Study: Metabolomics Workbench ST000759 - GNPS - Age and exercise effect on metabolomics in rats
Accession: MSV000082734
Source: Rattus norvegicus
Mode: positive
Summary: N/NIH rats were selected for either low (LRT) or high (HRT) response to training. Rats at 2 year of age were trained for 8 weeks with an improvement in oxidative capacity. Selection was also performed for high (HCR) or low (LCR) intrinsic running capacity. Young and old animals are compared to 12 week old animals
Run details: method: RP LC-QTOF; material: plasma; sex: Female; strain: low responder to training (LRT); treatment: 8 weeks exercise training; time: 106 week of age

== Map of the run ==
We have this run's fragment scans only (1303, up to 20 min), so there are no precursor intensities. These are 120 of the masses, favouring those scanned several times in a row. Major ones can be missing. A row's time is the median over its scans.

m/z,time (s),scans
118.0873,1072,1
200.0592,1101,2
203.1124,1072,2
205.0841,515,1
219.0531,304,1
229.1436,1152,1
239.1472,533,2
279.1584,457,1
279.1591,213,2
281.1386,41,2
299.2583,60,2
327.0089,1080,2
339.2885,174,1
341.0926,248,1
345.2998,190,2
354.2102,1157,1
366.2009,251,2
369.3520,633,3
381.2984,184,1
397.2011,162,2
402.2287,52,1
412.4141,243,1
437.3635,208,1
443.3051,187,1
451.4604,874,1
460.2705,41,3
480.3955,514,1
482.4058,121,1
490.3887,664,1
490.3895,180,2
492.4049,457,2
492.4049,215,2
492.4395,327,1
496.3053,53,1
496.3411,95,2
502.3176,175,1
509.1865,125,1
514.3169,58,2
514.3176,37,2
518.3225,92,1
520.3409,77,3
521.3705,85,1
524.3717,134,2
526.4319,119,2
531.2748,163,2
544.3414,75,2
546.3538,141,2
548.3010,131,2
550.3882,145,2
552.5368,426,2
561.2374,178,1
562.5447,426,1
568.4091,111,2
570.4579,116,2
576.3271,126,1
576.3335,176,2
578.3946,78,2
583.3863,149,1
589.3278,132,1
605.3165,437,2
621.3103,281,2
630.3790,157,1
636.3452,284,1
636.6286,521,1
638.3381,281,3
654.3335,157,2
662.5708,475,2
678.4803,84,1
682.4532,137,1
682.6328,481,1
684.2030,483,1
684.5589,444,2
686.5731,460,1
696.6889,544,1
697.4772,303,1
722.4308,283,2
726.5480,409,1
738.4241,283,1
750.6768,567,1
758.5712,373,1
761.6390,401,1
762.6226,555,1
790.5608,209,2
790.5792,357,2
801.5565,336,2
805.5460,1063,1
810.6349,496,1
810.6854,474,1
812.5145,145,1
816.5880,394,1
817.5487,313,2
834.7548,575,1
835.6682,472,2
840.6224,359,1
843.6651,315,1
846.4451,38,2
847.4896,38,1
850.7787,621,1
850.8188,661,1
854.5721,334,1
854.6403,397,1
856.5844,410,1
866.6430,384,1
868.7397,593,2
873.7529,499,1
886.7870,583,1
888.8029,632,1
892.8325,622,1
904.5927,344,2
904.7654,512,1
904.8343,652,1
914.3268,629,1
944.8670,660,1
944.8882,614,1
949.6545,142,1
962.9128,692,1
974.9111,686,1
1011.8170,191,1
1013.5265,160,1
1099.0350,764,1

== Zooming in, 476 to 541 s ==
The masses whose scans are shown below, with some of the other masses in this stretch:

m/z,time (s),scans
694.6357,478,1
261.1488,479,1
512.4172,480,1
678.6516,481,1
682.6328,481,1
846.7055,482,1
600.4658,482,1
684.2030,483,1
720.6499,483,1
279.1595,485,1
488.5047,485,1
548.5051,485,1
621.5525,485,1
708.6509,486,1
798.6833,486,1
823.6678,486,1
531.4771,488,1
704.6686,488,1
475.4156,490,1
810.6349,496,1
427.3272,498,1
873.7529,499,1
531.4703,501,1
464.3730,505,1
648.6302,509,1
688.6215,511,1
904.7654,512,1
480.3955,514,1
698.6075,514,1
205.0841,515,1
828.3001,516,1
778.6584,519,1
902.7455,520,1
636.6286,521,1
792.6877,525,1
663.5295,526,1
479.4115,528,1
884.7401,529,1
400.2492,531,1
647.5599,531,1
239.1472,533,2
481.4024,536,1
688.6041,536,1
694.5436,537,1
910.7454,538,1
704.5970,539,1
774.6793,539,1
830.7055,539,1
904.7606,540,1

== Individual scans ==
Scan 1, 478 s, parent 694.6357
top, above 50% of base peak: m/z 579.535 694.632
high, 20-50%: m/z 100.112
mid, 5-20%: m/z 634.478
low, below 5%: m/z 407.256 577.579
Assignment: Ion formula probably C43H84NO5+.
Annotated peaks:
  100.112 C6H14N+
  579.535 C37H71O4+
  694.632 C43H84NO5+ (precursor)

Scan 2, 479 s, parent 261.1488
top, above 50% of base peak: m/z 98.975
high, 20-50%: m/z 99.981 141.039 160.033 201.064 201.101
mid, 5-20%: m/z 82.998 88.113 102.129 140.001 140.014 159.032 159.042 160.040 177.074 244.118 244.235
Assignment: By mass alone: 102.129 C6H16N+, 88.113 C5H14N+. No confident formula. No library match.

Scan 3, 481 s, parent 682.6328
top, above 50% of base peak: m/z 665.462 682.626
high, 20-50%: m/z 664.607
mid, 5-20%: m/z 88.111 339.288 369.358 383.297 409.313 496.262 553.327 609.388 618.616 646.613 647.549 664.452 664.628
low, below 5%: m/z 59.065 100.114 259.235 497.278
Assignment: Mass differences fit 2 H2O to 646.613, CH2O2 + H2O to 618.616. No confident formula. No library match.

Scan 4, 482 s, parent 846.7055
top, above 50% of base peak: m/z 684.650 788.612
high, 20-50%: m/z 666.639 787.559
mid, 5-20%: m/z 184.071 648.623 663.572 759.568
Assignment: The ion is C48H96NO10+.

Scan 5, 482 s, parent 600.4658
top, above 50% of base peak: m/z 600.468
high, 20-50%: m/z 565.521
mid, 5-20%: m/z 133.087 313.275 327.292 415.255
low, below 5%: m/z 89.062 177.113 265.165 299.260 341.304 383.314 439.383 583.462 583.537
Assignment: The ion is C30H66NO10+. Class: Organooxygen compounds.
Annotated peaks:
  133.087 C6H13O3+
  177.113 C8H17O4+
  299.260 C18H35O3+
  313.275 C19H37O3+
  327.292 C20H39O3+
  415.255 C18H39O10+
  600.468 C30H66NO10+ (precursor)

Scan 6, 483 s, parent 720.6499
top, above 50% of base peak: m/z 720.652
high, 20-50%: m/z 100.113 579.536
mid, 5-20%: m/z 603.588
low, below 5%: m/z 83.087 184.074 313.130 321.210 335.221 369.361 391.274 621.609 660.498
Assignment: Ion formula probably C45H86NO5+.
Annotated peaks:
  100.113 C6H14N+
  579.536 C37H71O4+
  603.588 C44H75+
  720.652 C45H86NO5+ (precursor)
Ranked candidates for C45H85NO5 [M+H]+:
  CCCCCCCCC=CCCCCCCCC(=O)OCC(COCCN(CC)CC)OC(=O)CCCCCCCC=CCCCCCCCC: 25%
  none of these: 75%

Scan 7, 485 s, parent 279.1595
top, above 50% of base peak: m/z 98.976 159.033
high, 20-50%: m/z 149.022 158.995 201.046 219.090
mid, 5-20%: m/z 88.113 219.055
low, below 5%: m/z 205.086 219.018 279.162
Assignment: Probably not a sample metabolite as such: calcium adduct ion, CaC10H27N2O4+.

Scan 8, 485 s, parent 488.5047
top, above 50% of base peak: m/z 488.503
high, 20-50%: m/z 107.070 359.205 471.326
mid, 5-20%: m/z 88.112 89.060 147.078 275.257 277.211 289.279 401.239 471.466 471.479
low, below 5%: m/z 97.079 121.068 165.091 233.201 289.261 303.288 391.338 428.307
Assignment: Ion formula probably C30H66NO3+.

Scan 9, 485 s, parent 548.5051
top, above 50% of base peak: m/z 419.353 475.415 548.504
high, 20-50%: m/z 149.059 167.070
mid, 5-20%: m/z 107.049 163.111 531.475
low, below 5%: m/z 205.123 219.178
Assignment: Likely Irganox 1076, CCCCCCCCCCCCCCCCCCOC(=O)CCc1cc(C(C)(C)C)c(O)c(C(C)(C)C)c1 or a close isomer (C35H62O3, [M+NH4]+). Class: Fatty Acyls.
Annotated peaks:
  107.049 C7H7O+
  149.059 C9H9O2+
  167.070 C9H11O3+
  419.353 C27H47O3+
  475.415 C31H55O3+
  548.504 C35H66NO3+ (precursor)
Ranked candidates for C35H62O3 [M+NH4]+:
  Irganox 1076, CCCCCCCCCCCCCCCCCCOC(=O)CCc1cc(C(C)(C)C)c(O)c(C(C)(C)C)c1: 43%
  octadecyl 3-(2,3-ditert-butyl-4-hydroxyphenyl)propanoate, CCCCCCCCCCCCCCCCCCOC(=O)CCc1ccc(O)c(C(C)(C)C)c1C(C)(C)C: 3%
  none of these: 54%

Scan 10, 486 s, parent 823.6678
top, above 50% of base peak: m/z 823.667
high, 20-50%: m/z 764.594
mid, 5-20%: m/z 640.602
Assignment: Lipid SM 41:1;O2 (C46H93N2O6P, [M+Na]+); chains and positions are not fixed.
Annotated peaks:
  764.594 C43H84NNaO6P+
  823.667 C46H93N2NaO6P+ (precursor)

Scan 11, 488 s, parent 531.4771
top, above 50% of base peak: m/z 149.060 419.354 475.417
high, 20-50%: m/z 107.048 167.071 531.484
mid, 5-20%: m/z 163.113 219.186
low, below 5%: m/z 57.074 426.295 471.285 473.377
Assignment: Elutes with scan 9, and together they fit one molecule, C35H62O3, as [M+NH4]+ there and [M+H]+ here. Likely Irganox 1076, CCCCCCCCCCCCCCCCCCOC(=O)CCc1cc(C(C)(C)C)c(O)c(C(C)(C)C)c1 or a close isomer (C35H62O3, [M+H]+). Class: Fatty Acyls.
Annotated peaks:
  149.060 C9H9O2+
  163.113 C11H15O+
  167.071 C9H11O3+
  419.354 C27H47O3+
  475.417 C31H55O3+
  531.484 C35H63O3+ (precursor)

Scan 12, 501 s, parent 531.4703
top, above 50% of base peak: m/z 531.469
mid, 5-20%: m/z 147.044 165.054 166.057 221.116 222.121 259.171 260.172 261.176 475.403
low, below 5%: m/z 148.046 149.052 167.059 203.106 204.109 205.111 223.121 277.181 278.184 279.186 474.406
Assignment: Ion formula probably C35H61O3+. The selected precursor is its M+2 isotope peak.

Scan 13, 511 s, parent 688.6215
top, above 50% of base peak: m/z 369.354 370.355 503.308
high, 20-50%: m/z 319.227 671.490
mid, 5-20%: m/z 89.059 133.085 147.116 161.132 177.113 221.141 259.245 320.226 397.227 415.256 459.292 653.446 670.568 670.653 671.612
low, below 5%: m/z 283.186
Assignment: Ion formula probably C42H83NNaO4+. Another ion of the same compound would help confirm this.

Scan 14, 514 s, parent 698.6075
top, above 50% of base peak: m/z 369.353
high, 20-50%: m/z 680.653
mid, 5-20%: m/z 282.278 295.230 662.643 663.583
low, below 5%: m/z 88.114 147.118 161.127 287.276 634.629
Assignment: Likely formula C45H76O4 ([M+NH4]+, ion C45H80NO4+). A better scan would help confirm this.
Annotated peaks:
  147.118 C11H15+
  369.353 C27H45+

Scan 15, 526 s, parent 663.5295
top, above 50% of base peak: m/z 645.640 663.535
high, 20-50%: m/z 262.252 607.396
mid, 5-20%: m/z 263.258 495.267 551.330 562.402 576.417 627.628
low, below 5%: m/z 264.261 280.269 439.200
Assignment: Ion formula probably C39H76KO5+. Another ion of the same compound would help confirm this.

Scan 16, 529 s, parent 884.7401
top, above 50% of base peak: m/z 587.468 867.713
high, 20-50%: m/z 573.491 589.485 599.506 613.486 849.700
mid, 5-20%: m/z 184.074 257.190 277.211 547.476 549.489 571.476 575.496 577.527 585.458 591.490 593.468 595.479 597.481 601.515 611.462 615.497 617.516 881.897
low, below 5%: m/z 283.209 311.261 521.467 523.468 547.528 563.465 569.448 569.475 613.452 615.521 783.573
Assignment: Likely formula C55H94O7 ([M+NH4]+, ion C55H98NO7+). Class: Glycerolipids.
Annotated peaks:
  257.190 C18H25O+
  547.476 C35H63O4+
  547.528 C40H67+
  549.489 C35H65O4+
  571.476 C37H63O4+
  573.491 C37H65O4+
  587.468 C37H63O5+
  589.485 C37H65O5+
  593.468 C35H63NO6+•
  599.506 C39H67O4+
  613.486 C39H65O5+
  615.497 C39H67O5+
  615.521 C36H71O7+
  617.516 C39H69O5+
  849.700 C55H93O6+
  867.713 C55H95O7+

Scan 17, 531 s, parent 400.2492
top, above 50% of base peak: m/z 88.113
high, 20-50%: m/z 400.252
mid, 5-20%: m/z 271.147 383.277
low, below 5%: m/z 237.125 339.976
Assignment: Candidate ion formulas, none certain: C24H34NO4+, score 0.61. If right, neutral C24H33NO4, [M+H]+. Assuming C24H34NO4+: assigned ions: 271.147 C21H19+, 88.113 C5H14N+. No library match.

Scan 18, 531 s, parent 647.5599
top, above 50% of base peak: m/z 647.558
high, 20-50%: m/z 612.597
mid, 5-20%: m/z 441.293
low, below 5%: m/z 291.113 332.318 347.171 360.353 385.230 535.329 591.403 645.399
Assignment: Ion formula probably C39H76NaO5+.

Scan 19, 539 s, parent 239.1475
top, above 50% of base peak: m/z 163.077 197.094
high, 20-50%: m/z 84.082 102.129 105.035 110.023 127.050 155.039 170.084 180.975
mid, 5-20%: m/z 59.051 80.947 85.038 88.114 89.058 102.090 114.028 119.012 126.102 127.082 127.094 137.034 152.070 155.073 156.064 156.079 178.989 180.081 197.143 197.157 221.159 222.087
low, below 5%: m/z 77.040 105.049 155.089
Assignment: By mass alone: 126.102 C6H12N3+, 102.129 C6H16N+, 84.082 C5H10N+. Often a marker: 84.082 (lysine or pipecolate immonium); isomers are possible. No confident formula. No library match.

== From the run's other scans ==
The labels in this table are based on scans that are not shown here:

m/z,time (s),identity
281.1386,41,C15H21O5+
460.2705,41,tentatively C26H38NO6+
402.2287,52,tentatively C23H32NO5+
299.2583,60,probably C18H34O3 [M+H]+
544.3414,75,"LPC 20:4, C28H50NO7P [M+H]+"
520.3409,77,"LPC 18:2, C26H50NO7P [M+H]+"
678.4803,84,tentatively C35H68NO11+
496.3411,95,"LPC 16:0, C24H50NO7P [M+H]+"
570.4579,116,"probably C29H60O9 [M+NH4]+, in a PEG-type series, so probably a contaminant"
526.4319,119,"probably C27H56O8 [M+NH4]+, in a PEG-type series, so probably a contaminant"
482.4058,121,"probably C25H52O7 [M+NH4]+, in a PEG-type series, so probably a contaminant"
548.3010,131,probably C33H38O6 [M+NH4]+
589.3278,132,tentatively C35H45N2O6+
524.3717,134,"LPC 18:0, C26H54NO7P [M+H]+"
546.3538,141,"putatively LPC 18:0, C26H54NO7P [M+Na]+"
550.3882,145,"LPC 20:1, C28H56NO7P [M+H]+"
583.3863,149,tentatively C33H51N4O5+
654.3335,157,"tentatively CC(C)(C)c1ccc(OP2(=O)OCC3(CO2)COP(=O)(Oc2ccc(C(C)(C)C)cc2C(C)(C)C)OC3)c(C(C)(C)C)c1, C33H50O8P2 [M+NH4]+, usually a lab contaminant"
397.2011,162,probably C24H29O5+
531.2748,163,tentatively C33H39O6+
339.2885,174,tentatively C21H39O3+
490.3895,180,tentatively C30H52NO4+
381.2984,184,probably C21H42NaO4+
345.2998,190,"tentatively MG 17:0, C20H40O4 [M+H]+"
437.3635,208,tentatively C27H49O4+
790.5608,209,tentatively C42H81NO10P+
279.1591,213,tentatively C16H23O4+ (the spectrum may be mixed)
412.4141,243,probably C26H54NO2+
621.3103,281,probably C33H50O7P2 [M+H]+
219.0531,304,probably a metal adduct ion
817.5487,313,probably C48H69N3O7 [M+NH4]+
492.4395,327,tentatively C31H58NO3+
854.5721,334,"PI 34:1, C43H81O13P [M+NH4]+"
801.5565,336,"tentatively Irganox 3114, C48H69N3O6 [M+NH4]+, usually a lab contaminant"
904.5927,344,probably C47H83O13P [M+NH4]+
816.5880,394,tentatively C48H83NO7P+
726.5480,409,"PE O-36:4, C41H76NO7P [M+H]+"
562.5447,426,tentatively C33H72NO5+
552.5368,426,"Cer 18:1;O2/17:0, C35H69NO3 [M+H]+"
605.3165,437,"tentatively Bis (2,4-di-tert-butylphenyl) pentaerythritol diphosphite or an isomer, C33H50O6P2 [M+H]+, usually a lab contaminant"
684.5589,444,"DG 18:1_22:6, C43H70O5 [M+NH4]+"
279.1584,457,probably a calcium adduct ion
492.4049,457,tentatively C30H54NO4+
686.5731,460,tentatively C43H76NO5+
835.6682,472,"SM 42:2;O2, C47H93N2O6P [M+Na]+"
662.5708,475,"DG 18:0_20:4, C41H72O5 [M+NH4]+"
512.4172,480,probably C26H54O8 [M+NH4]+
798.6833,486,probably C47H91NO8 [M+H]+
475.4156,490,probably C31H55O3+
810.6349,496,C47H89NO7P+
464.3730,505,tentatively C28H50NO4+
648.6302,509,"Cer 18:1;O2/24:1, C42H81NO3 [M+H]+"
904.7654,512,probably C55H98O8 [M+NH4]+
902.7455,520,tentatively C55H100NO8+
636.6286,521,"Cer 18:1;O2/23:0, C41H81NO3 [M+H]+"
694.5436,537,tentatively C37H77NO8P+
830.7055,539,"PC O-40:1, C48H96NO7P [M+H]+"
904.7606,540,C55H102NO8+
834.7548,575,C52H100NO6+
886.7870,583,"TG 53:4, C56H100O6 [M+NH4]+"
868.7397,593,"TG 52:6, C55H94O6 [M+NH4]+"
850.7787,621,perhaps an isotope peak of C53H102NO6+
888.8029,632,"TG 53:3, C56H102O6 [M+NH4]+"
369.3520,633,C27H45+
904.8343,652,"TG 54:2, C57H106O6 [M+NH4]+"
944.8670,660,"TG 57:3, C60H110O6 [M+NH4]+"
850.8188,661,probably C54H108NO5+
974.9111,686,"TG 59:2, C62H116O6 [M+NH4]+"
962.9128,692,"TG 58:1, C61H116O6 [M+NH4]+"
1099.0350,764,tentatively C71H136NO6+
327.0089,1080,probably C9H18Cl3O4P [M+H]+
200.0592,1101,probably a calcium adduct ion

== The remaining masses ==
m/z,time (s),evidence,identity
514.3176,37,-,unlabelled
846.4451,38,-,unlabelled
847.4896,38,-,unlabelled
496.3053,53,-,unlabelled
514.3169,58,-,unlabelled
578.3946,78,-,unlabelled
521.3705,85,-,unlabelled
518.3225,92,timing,probably [M+Na]+ of the molecule that gives 496.3411 (LPC 16:0)
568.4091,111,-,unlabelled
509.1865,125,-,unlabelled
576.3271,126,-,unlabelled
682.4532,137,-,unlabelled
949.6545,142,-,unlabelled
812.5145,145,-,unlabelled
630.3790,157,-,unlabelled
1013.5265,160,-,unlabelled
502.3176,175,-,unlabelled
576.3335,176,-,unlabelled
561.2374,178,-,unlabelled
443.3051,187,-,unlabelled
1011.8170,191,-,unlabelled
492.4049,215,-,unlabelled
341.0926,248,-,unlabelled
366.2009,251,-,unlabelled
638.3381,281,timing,probably [M+NH4]+ of the molecule that gives 621.3103 (C33H50O7P2)
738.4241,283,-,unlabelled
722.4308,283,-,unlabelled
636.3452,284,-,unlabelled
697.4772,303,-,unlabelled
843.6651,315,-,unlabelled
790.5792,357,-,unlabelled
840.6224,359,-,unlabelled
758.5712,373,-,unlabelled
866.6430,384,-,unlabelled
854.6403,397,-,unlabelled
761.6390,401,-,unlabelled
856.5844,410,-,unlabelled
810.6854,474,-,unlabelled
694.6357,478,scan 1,tentatively C43H84NO5+
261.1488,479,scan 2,unlabelled
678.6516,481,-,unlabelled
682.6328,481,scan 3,unlabelled
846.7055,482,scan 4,probably C48H96NO10+
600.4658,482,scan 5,C30H66NO10+
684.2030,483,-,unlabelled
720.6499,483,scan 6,tentatively C45H86NO5+
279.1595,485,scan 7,probably a calcium adduct ion
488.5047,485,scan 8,tentatively C30H66NO3+
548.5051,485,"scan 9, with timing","probably [M+NH4]+ of the molecule that gives 531.4771 (likely Irganox 1076 or an isomer), usually a lab contaminant"
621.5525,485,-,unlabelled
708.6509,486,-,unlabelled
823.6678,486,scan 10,"SM 41:1;O2, C46H93N2O6P [M+Na]+"
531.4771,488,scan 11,"likely Irganox 1076 or an isomer, C35H62O3 [M+H]+, usually a lab contaminant"
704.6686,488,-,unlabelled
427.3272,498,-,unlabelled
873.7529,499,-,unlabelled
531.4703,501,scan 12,perhaps an isotope peak of C35H61O3+
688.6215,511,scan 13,tentatively C42H83NNaO4+
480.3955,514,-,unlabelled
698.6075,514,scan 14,probably C45H76O4 [M+NH4]+
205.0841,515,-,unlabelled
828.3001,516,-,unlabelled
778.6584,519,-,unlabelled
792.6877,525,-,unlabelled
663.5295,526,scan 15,tentatively C39H76KO5+
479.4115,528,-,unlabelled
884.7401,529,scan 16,probably C55H94O7 [M+NH4]+
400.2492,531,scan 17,unlabelled
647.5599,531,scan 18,tentatively C39H76NaO5+
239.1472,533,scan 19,unlabelled
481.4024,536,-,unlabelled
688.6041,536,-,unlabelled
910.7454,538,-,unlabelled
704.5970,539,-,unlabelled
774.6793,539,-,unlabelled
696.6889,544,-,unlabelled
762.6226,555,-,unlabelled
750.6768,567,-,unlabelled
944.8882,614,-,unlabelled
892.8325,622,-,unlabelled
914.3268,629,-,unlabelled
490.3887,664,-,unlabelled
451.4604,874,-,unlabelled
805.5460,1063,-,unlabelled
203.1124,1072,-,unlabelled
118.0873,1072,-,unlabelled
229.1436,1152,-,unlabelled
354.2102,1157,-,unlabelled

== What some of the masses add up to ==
- At 95 s, 2 masses probably come from one molecule, LPC 16:0 (C24H50NO7P): 496.3411 [M+H]+ and 518.3225 [M+Na]+.
- At 281 s, 2 masses probably come from one molecule, C33H50O7P2: 621.3103 [M+H]+ and 638.3381 [M+NH4]+.
- At 488 s, 2 masses probably come from one molecule, likely Irganox 1076 or an isomer (C35H62O3), usually a lab contaminant: 531.4771 [M+H]+ and 548.5051 [M+NH4]+.